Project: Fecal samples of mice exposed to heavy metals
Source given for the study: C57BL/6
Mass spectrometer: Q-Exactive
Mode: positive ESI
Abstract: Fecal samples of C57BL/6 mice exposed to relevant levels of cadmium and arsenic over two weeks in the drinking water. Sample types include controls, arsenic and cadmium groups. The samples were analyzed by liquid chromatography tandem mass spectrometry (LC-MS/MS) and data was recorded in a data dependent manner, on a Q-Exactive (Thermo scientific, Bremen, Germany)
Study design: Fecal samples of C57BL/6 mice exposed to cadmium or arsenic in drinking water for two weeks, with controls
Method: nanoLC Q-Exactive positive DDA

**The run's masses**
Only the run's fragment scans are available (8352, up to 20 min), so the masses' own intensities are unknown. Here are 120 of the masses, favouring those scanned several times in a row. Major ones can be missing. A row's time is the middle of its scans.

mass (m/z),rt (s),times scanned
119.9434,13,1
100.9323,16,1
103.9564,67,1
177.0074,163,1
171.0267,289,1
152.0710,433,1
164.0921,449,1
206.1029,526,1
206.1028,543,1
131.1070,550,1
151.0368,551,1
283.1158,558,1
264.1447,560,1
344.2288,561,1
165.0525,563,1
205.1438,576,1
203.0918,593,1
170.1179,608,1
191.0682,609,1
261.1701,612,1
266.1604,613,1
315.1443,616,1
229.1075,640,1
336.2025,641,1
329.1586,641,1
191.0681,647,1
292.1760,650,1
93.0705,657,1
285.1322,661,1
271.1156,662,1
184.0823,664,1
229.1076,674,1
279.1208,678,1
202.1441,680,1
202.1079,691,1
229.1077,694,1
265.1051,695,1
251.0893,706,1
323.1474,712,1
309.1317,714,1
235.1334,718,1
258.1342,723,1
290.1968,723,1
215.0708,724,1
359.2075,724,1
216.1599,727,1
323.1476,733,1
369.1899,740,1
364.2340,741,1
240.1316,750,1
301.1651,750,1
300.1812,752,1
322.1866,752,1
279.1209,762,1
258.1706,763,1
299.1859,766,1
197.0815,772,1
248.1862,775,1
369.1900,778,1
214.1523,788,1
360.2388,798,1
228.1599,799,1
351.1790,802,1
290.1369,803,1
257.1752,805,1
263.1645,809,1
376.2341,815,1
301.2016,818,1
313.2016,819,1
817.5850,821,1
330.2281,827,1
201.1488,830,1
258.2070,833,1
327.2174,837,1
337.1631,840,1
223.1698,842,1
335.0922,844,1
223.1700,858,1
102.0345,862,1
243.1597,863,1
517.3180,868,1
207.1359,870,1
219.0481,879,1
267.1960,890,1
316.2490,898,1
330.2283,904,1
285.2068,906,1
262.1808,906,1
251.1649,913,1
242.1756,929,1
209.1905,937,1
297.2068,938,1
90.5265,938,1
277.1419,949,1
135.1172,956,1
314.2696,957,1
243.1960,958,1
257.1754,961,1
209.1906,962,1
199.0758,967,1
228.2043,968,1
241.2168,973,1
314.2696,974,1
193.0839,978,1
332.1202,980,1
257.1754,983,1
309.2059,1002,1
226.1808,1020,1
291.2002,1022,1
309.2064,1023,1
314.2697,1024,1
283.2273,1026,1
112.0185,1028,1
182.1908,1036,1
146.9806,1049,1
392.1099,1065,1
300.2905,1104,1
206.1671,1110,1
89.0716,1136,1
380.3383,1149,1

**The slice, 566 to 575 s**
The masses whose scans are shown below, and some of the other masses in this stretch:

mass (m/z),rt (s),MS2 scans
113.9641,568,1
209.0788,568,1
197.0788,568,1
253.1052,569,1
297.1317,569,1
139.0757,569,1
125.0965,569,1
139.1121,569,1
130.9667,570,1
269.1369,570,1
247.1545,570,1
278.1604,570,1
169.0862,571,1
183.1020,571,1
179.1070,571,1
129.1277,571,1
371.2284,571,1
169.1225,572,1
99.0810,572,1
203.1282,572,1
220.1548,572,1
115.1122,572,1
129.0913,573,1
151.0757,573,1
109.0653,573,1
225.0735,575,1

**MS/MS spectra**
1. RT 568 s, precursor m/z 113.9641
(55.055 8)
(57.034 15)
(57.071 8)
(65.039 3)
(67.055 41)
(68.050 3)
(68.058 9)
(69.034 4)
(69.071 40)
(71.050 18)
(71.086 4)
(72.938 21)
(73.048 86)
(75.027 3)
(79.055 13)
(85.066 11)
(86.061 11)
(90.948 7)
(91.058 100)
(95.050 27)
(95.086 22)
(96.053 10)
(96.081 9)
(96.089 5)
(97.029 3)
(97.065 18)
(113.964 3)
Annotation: Not annotated.

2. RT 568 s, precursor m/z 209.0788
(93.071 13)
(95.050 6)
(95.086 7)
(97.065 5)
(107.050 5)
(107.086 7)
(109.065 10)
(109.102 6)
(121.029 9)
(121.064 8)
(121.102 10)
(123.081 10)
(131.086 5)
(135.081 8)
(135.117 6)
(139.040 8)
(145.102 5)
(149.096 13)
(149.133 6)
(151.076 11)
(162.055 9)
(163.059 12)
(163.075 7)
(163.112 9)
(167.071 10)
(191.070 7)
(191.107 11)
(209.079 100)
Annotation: Composition C9H14NaO4+; not identified further. This ion alone may not settle the call. Estimated probability 0.98.
Annotated peaks:
93.071 C7H9+
95.050 C6H7O+
95.086 C7H11+
97.065 C6H9O+
107.050 C7H7O+
107.086 C8H11+
109.065 C7H9O+
121.029 C7H5O2+
121.064 C6H10NaO+ (C3H4O3 lost)
135.081 C9H11O+
139.040 C7H7O3+
151.076 C9H11O2+
167.071 C9H11O3+
191.070 C9H12NaO3+ (H2O lost)
209.079 C9H14NaO4+ (precursor)

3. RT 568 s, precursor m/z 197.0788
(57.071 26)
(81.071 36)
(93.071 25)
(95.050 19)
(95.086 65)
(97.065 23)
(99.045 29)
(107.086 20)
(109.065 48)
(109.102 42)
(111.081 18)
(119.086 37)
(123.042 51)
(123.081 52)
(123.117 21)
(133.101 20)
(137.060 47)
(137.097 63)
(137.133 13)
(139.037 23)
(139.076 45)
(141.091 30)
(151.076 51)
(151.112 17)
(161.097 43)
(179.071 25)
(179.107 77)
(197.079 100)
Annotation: Ion C8H14NaO4+, likely [M+Na]+ of C8H14O4; structure open. Estimated probability 0.72.
Annotated peaks:
57.071 C4H9+
81.071 C6H9+
93.071 C7H9+
95.050 C6H7O+
95.086 C7H11+
97.065 C6H9O+
99.045 C5H7O2+ (C3H7NaO2 lost)
109.065 C7H9O+
111.081 C7H11O+ (CH3NaO3 lost)
123.042 C5H8NaO2+ (C3H6O2 lost)
137.060 C8H9O2+
139.037 C5H8NaO3+ (C3H6O lost)
139.076 C8H11O2+
197.079 C8H14NaO4+ (precursor)

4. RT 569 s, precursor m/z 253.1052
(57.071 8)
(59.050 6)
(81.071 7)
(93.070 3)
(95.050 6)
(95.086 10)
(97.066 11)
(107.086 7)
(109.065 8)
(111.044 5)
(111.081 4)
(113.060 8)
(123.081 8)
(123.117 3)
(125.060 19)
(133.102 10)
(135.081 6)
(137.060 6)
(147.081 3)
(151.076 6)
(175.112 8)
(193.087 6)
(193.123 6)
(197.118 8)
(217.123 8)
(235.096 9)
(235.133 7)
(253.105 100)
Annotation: Ion C11H18NaO5+, likely [M+Na]+ of C11H18O5; structure open. Estimated probability 0.87.
Annotated peaks:
57.071 C4H9+
59.050 C3H7O+
81.071 C6H9+
93.070 C7H9+
95.050 C6H7O+
95.086 C7H11+
97.066 C6H9O+
107.086 C8H11+
109.065 C7H9O+
111.044 C6H7O2+
111.081 C7H11O+
113.060 C6H9O2+
123.117 C9H15+
125.060 C7H9O2+
133.102 C10H13+
135.081 C9H11O+
137.060 C8H9O2+
147.081 C10H11O+
151.076 C9H11O2+
193.087 C11H13O3+
235.096 C11H16NaO4+ (H2O lost)
253.105 C11H18NaO5+ (precursor)

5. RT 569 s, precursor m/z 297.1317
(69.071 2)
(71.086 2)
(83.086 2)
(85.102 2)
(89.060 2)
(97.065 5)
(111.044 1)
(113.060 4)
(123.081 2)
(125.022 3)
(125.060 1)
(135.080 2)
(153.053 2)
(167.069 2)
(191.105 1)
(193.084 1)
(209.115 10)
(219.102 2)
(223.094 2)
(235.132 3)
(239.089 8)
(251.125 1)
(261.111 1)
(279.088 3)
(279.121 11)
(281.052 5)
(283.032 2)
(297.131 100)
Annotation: Ion C13H22NaO6+, likely [M+Na]+ of C13H22O6; structure open. Estimated probability 0.95.
Annotated peaks:
69.071 C5H9+
71.086 C5H11+
83.086 C6H11+
85.102 C6H13+
89.060 C4H9O2+
97.065 C6H9O+
111.044 C6H7O2+
113.060 C6H9O2+
125.022 C4H6NaO3+
125.060 C7H9O2+
135.080 C9H11O+
153.053 C6H10NaO3+
167.069 C7H12NaO3+
191.105 C10H16NaO2+
193.084 C9H14NaO3+
209.115 C10H18NaO3+ (C3H4O3 lost)
219.102 C13H15O3+
235.132 C12H20NaO3+ (CH2O3 lost)
279.121 C13H20NaO5+ (H2O lost)
297.131 C13H22NaO6+ (precursor)

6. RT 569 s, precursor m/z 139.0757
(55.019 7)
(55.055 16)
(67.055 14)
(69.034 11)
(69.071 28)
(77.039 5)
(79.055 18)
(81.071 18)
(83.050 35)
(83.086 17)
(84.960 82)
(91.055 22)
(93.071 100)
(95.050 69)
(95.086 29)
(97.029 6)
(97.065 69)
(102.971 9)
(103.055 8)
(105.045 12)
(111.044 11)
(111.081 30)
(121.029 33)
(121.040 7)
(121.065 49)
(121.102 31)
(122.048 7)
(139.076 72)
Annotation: Ion C8H11O2+, likely [M+H]+ of C8H10O2; structure open. Estimated probability 0.96.
Annotated peaks:
55.019 C3H3O+ (C5H8O lost)
55.055 C4H7+ (C4H4O2 lost)
67.055 C5H7+ (C3H4O2 lost)
69.034 C4H5O+ (C4H6O lost)
69.071 C5H9+ (C3H2O2 lost)
77.039 C6H5+ (C2H6O2 lost)
79.055 C6H7+ (C2H4O2 lost)
81.071 C6H9+ (C2H2O2 lost)
83.050 C5H7O+ (C3H4O lost)
83.086 C6H11+ (C2O2 lost)
91.055 C7H7+ (CH4O2 lost)
93.071 C7H9+ (CH2O2 lost)
95.050 C6H7O+ (C2H4O lost)
95.086 C7H11+ (CO2 lost)
97.029 C5H5O2+ (C3H6 lost)
97.065 C6H9O+ (C2H2O lost)
103.055 C8H7+ (2 H2O lost)
111.044 C6H7O2+ (C2H4 lost)
111.081 C7H11O+ (CO lost)
121.065 C8H9O+ (H2O lost)
139.076 C8H11O2+ (precursor)

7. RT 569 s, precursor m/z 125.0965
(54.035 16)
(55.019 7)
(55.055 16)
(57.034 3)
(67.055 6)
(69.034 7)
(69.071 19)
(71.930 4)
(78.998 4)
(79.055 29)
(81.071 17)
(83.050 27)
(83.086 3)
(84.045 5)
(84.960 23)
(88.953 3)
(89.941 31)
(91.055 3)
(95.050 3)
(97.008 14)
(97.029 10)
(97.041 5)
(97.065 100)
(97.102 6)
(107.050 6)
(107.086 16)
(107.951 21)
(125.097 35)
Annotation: Composition C8H13O+; not identified further. Estimated probability 0.99.
Annotated peaks:
55.019 C3H3O+ (C5H10 lost)
55.055 C4H7+ (C4H6O lost)
67.055 C5H7+ (C3H6O lost)
69.034 C4H5O+ (C4H8 lost)
69.071 C5H9+ (C3H4O lost)
79.055 C6H7+ (C2H6O lost)
81.071 C6H9+ (C2H4O lost)
83.050 C5H7O+ (C3H6 lost)
97.065 C6H9O+ (C2H4 lost)
97.102 C7H13+ (CO lost)
107.086 C8H11+ (H2O lost)
125.097 C8H13O+ (precursor)

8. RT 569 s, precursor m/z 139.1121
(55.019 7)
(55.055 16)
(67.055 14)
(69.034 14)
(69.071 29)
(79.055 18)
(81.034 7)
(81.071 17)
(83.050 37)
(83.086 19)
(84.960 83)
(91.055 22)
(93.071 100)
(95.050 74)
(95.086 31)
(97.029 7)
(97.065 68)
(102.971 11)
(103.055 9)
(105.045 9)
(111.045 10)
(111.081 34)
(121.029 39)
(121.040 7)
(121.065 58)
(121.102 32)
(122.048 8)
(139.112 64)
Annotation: Composition C9H15O+; not identified further. Estimated probability 1.00.
Annotated peaks:
55.019 C3H3O+ (C6H12 lost)
55.055 C4H7+ (C5H8O lost)
67.055 C5H7+ (C4H8O lost)
69.034 C4H5O+ (C5H10 lost)
69.071 C5H9+ (C4H6O lost)
79.055 C6H7+ (C3H8O lost)
81.034 C5H5O+ (C4H10 lost)
81.071 C6H9+ (C3H6O lost)
83.050 C5H7O+ (C4H8 lost)
83.086 C6H11+ (C3H4O lost)
91.055 C7H7+
93.071 C7H9+ (C2H6O lost)
95.050 C6H7O+ (C3H8 lost)
95.086 C7H11+ (C2H4O lost)
97.065 C6H9O+ (C3H6 lost)
111.081 C7H11O+ (C2H4 lost)
121.102 C9H13+ (H2O lost)
139.112 C9H15O+ (precursor)

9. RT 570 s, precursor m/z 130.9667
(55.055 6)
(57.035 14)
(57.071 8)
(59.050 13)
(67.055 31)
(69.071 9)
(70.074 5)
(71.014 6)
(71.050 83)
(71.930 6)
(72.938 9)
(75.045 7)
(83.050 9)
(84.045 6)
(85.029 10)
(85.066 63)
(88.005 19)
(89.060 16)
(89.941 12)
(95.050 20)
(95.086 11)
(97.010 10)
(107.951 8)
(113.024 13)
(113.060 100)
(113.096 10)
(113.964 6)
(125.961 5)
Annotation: Unassigned.

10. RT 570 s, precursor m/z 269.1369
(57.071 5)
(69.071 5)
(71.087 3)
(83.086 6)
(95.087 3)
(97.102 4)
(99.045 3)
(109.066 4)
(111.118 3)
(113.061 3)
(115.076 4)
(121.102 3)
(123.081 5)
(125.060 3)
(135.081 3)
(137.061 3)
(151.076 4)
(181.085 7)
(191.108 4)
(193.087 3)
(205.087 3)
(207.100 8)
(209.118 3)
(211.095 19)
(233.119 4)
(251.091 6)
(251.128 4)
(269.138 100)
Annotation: Tentative composition C12H22NaO5+. Estimated probability 0.63.
Annotated peaks:
57.071 C4H9+
69.071 C5H9+
71.087 C5H11+
83.086 C6H11+
95.087 C7H11+
97.102 C7H13+
99.045 C5H7O2+
109.066 C7H9O+
111.118 C8H15+
113.061 C6H9O2+
115.076 C6H11O2+
121.102 C9H13+
125.060 C7H9O2+
135.081 C9H11O+
137.061 C8H9O2+
151.076 C9H11O2+
181.085 C8H14NaO3+ (C4H8O2 lost)
191.108 C12H15O2+
207.100 C10H16NaO3+ (C2H6O2 lost)
209.118 C12H17O3+
211.095 C9H16NaO4+ (C3H6O lost)
269.138 C12H22NaO5+ (precursor)

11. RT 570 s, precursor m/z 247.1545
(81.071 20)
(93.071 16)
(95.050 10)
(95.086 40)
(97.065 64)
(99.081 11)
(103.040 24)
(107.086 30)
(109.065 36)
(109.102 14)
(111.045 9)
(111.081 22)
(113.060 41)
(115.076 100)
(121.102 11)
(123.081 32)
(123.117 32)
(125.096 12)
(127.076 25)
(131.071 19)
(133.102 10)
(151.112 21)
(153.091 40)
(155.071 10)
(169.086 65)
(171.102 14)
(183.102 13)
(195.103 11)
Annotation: Ion C12H23O5+, likely [M+H]+ of C12H22O5; structure open. Estimated probability 0.85.
Annotated peaks:
81.071 C6H9+
93.071 C7H9+
95.050 C6H7O+
95.086 C7H11+
97.065 C6H9O+
99.081 C6H11O+
103.040 C4H7O3+
107.086 C8H11+
109.065 C7H9O+
109.102 C8H13+
111.045 C6H7O2+
111.081 C7H11O+
113.060 C6H9O2+
115.076 C6H11O2+
121.102 C9H13+
123.117 C9H15+
125.096 C8H13O+
127.076 C7H11O2+
131.071 C6H11O3+
133.102 C10H13+
151.112 C10H15O+
153.091 C9H13O2+
169.086 C9H13O3+
171.102 C9H15O3+ (C3H8O2 lost)
195.103 C11H15O3+

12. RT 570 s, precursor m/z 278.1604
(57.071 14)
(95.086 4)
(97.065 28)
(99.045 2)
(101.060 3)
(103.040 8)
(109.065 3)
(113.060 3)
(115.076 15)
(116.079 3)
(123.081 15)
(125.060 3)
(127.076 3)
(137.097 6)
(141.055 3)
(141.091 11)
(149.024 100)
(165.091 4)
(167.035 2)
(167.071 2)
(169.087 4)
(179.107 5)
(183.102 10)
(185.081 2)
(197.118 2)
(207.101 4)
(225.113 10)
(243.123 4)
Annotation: Ion C12H24NO6+, likely [M+NH4]+ of C12H20O6; structure open. Estimated probability 0.75.
Annotated peaks:
57.071 C4H9+
97.065 C6H9O+
103.040 C4H7O3+
115.076 C6H11O2+
137.097 C9H13O+
141.091 C8H13O2+
149.024 C8H5O3+
169.087 C9H13O3+
183.102 C10H15O3+
225.113 C12H17O4+ (2 H2O + NH3 lost)

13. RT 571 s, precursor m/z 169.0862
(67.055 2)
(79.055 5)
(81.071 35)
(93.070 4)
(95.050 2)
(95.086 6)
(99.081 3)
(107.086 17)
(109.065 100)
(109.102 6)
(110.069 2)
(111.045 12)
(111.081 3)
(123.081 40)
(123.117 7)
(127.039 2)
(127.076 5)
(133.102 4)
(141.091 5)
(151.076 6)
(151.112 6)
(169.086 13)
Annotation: Composition C9H13O3+; not identified further. Estimated probability 1.00.
Annotated peaks:
79.055 C6H7+ (C3H6O3 lost)
81.071 C6H9+ (C3H4O3 lost)
93.070 C7H9+ (C2H4O3 lost)
95.086 C7H11+ (C2H2O3 lost)
107.086 C8H11+ (CH2O3 lost)
109.065 C7H9O+ (C2H4O2 lost)
111.045 C6H7O2+ (C3H6O lost)
127.076 C7H11O2+ (C2H2O lost)
141.091 C8H13O2+ (CO lost)
151.076 C9H11O2+ (H2O lost)
169.086 C9H13O3+ (precursor)

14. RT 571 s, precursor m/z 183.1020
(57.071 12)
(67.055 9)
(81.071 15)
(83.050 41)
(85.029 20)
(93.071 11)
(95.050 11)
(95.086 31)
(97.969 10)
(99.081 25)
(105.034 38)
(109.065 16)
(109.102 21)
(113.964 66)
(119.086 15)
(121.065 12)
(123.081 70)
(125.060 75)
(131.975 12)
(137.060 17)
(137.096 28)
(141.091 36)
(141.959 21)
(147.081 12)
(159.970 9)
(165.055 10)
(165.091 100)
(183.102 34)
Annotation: Composition C10H15O3+; not identified further. Estimated probability 1.00.
Annotated peaks:
57.071 C4H9+
67.055 C5H7+
81.071 C6H9+
83.050 C5H7O+
85.029 C4H5O2+ (C6H10O lost)
93.071 C7H9+ (C3H6O3 lost)
95.050 C6H7O+ (C4H8O2 lost)
95.086 C7H11+ (C3H4O3 lost)
99.081 C6H11O+ (C4H4O2 lost)
105.034 C7H5O+
109.065 C7H9O+ (C3H6O2 lost)
109.102 C8H13+ (C2H2O3 lost)
119.086 C9H11+ (CH2O2 + H2O lost)
121.065 C8H9O+ (C2H6O2 lost)
125.060 C7H9O2+ (C3H6O lost)
137.060 C8H9O2+ (C2H6O lost)
137.096 C9H13O+ (CH2O2 lost)
141.091 C8H13O2+ (C2H2O lost)
147.081 C10H11O+ (2 H2O lost)
165.091 C10H13O2+ (H2O lost)
183.102 C10H15O3+ (precursor)

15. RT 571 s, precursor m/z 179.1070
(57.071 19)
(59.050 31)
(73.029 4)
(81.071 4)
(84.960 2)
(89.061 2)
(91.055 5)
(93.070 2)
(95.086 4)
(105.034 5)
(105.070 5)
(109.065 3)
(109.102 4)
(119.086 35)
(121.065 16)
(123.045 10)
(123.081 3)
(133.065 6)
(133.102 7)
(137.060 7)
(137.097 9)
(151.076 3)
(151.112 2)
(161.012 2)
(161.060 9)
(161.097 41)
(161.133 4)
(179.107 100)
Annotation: Composition C11H15O2+; not identified further. Estimated probability 1.00.
Annotated peaks:
57.071 C4H9+
59.050 C3H7O+
73.029 C3H5O2+
81.071 C6H9+ (C5H6O2 lost)
91.055 C7H7+ (C4H8O2 lost)
93.070 C7H9+ (C4H6O2 lost)
95.086 C7H11+ (C4H4O2 lost)
105.034 C7H5O+ (C4H10O lost)
105.070 C8H9+ (C3H6O2 lost)
109.065 C7H9O+ (C4H6O lost)
109.102 C8H13+ (C3H2O2 lost)
119.086 C9H11+ (C2H4O2 lost)
121.065 C8H9O+ (C3H6O lost)
123.045 C7H7O2+ (C4H8 lost)
133.065 C9H9O+ (C2H6O lost)
133.102 C10H13+ (CH2O2 lost)
137.060 C8H9O2+ (C3H6 lost)
137.097 C9H13O+ (C2H2O lost)
151.076 C9H11O2+ (C2H4 lost)
151.112 C10H15O+ (CO lost)
161.097 C11H13O+ (H2O lost)
179.107 C11H15O2+ (precursor)

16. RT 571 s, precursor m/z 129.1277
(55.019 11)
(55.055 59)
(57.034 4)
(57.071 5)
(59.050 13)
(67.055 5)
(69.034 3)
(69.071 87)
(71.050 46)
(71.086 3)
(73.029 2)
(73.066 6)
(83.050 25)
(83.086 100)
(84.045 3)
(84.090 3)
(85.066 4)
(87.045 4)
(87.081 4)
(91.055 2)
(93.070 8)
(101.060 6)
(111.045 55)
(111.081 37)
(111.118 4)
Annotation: Ion C8H17O+, likely [M+H]+ of C8H16O; structure open. Estimated probability 0.96.
Annotated peaks:
55.055 C4H7+ (C4H10O lost)
57.071 C4H9+ (C4H8O lost)
59.050 C3H7O+ (C5H10 lost)
67.055 C5H7+
69.071 C5H9+ (C3H8O lost)
71.050 C4H7O+ (C4H10 lost)
73.066 C4H9O+ (C4H8 lost)
83.086 C6H11+ (C2H6O lost)
111.118 C8H15+ (H2O lost)
Possible structures for C8H16O [M+H]+ (probability):
1-Octen-3-ol, C=CC(O)CCCCC, p=0.11
3,4-dimethylhexanal, CCC(C)C(C)CC=O, p=0.03
none of these, p=0.86

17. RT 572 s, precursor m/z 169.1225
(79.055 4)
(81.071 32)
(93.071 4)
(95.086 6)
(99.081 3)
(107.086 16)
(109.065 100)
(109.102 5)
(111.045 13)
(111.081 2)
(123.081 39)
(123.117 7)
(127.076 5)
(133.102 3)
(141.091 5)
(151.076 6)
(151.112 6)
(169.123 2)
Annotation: Composition C10H17O2+; not identified further. Estimated probability 1.00.
Annotated peaks:
79.055 C6H7+ (C4H10O2 lost)
81.071 C6H9+ (C4H8O2 lost)
93.071 C7H9+ (C3H8O2 lost)
95.086 C7H11+ (C3H6O2 lost)
107.086 C8H11+ (C2H6O2 lost)
109.065 C7H9O+ (C3H8O lost)
109.102 C8H13+ (C2H4O2 lost)
111.045 C6H7O2+ (C4H10 lost)
123.117 C9H15+ (CH2O2 lost)
127.076 C7H11O2+ (C3H6 lost)
141.091 C8H13O2+ (C2H4 lost)
151.112 C10H15O+ (H2O lost)
169.123 C10H17O2+ (precursor)

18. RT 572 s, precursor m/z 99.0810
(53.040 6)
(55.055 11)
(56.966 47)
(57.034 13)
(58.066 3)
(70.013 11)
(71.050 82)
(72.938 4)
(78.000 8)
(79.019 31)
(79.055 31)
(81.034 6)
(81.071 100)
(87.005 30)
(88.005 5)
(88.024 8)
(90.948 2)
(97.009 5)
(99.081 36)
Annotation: Composition C6H11O+; not identified further. Estimated probability 0.92.
Annotated peaks:
53.040 C4H5+ (C2H6O lost)
55.055 C4H7+ (C2H4O lost)
57.034 C3H5O+ (C3H6 lost)
71.050 C4H7O+ (C2H4 lost)
81.071 C6H9+ (H2O lost)
99.081 C6H11O+ (precursor)

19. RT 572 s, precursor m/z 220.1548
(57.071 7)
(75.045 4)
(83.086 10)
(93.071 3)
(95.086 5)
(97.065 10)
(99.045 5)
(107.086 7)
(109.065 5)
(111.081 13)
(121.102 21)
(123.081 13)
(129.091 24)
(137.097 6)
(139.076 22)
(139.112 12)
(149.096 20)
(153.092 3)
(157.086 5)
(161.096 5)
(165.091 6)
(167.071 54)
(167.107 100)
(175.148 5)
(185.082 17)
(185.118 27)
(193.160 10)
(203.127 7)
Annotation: Ion C10H22NO4+, likely [M+NH4]+ of C10H18O4; structure open. Estimated probability 0.91.
Annotated peaks:
57.071 C4H9+
75.045 C3H7O2+
83.086 C6H11+
95.086 C7H11+
97.065 C6H9O+
99.045 C5H7O2+
107.086 C8H11+
109.065 C7H9O+
111.081 C7H11O+
121.102 C9H13+
129.091 C7H13O2+ (C3H9NO2 lost)
137.097 C9H13O+
139.076 C8H11O2+
139.112 C9H15O+
149.096 C10H13O+
157.086 C8H13O3+
167.107 C10H15O2+ (2 H2O + NH3 lost)
185.118 C10H17O3+ (H2O + NH3 lost)

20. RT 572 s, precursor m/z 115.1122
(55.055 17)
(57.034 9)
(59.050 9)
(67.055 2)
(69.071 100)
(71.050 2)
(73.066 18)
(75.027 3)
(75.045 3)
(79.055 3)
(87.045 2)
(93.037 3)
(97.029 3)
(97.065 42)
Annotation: Ion C7H15O+, likely [M+H]+ of C7H14O; structure open. Estimated probability 0.94. Likely class: Organooxygen compounds.
Annotated peaks:
55.055 C4H7+ (C3H8O lost)
57.034 C3H5O+ (C4H10 lost)
59.050 C3H7O+ (C4H8 lost)
69.071 C5H9+ (C2H6O lost)
73.066 C4H9O+ (C3H6 lost)

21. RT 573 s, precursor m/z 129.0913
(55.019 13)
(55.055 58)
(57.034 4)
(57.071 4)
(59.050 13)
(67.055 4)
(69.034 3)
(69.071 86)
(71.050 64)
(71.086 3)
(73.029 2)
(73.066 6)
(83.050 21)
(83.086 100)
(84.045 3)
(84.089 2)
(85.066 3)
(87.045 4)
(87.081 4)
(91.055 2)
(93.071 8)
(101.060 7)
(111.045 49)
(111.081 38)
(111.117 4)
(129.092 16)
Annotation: Composition C7H13O2+; not identified further. Estimated probability 1.00.
Annotated peaks:
55.019 C3H3O+ (C4H10O lost)
55.055 C4H7+ (C3H6O2 lost)
57.034 C3H5O+ (C4H8O lost)
57.071 C4H9+ (C3H4O2 lost)
59.050 C3H7O+ (C4H6O lost)
69.071 C5H9+ (C2H4O2 lost)
71.050 C4H7O+ (C3H6O lost)
73.066 C4H9O+ (C3H4O lost)
83.050 C5H7O+ (C2H6O lost)
83.086 C6H11+ (CH2O2 lost)
87.081 C5H11O+ (C2H2O lost)
93.071 C7H9+ (2 H2O lost)
101.060 C5H9O2+ (C2H4 lost)
111.081 C7H11O+ (H2O lost)
129.092 C7H13O2+ (precursor)

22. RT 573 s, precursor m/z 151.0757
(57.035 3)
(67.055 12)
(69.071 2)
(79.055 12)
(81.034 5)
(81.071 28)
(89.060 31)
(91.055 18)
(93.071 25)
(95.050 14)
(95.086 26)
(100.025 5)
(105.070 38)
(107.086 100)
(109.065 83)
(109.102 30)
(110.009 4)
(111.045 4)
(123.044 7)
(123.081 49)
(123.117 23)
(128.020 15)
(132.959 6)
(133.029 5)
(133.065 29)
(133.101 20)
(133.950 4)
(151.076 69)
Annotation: Composition C9H11O2+; not identified further. Estimated probability 1.00.
Annotated peaks:
67.055 C5H7+ (C4H4O2 lost)
79.055 C6H7+ (C3H4O2 lost)
81.034 C5H5O+ (C4H6O lost)
81.071 C6H9+ (C3H2O2 lost)
91.055 C7H7+ (C2H4O2 lost)
93.071 C7H9+ (C2H2O2 lost)
95.050 C6H7O+ (C3H4O lost)
95.086 C7H11+ (C2O2 lost)
105.070 C8H9+ (CH2O2 lost)
107.086 C8H11+ (CO2 lost)
109.065 C7H9O+ (C2H2O lost)
123.044 C7H7O2+ (C2H4 lost)
133.065 C9H9O+ (H2O lost)
151.076 C9H11O2+ (precursor)

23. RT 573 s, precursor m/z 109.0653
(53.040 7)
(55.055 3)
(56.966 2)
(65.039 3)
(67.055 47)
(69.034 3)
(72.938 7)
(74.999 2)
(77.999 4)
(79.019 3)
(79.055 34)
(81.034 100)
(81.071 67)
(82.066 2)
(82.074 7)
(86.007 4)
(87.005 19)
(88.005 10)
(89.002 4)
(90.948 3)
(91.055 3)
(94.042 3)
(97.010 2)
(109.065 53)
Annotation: Composition C7H9O+; not identified further. Estimated probability 1.00.
Annotated peaks:
53.040 C4H5+ (C3H4O lost)
67.055 C5H7+ (C2H2O lost)
79.055 C6H7+ (CH2O lost)
81.034 C5H5O+ (C2H4 lost)
81.071 C6H9+ (CO lost)
109.065 C7H9O+ (precursor)

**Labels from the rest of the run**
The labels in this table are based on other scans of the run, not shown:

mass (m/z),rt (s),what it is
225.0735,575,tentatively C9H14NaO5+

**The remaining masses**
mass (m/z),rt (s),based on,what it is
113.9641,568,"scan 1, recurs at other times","unknown (perhaps background, or a peak's tail)"
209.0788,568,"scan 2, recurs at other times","probably C9H14NaO4+ (perhaps background, or a peak's tail)"
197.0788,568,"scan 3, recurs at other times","probably C8H14O4 [M+Na]+ (perhaps background, or a peak's tail)"
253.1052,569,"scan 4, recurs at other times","probably C11H18O5 [M+Na]+ (perhaps background, or a peak's tail)"
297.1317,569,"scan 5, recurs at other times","probably C13H22O6 [M+Na]+ (perhaps background, or a peak's tail)"
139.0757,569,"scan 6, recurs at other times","probably C8H10O2 [M+H]+ (perhaps background, or a peak's tail)"
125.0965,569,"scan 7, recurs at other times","C8H13O+ (perhaps background, or a peak's tail)"
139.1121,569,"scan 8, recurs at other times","C9H15O+ (perhaps background, or a peak's tail)"
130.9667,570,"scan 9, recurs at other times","unknown (perhaps background, or a peak's tail)"
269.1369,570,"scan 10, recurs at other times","tentatively C12H22NaO5+ (perhaps background, or a peak's tail)"
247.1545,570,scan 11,probably C12H22O5 [M+H]+
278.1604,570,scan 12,probably C12H20O6 [M+NH4]+
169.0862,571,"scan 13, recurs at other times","C9H13O3+ (perhaps background, or a peak's tail)"
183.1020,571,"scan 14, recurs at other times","C10H15O3+ (perhaps background, or a peak's tail)"
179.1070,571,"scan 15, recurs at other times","C11H15O2+ (perhaps background, or a peak's tail)"
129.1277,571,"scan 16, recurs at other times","probably C8H16O [M+H]+ (perhaps background, or a peak's tail)"
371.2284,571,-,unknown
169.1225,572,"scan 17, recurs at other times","C10H17O2+ (perhaps background, or a peak's tail)"
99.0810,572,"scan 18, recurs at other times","C6H11O+ (perhaps background, or a peak's tail)"
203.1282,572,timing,probably [M+H]+ of the molecule that gives 220.1548 (C10H18O4)
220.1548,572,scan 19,probably C10H18O4 [M+NH4]+
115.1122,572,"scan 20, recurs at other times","probably C7H14O [M+H]+ (perhaps background, or a peak's tail)"
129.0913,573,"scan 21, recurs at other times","C7H13O2+ (perhaps background, or a peak's tail)"
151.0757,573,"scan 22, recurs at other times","C9H11O2+ (perhaps background, or a peak's tail)"
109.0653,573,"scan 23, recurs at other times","C7H9O+ (perhaps background, or a peak's tail)"

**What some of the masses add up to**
- At 572 s, 2 masses probably come from one molecule, C10H18O4: 220.1548 [M+NH4]+ and 203.1282 [M+H]+.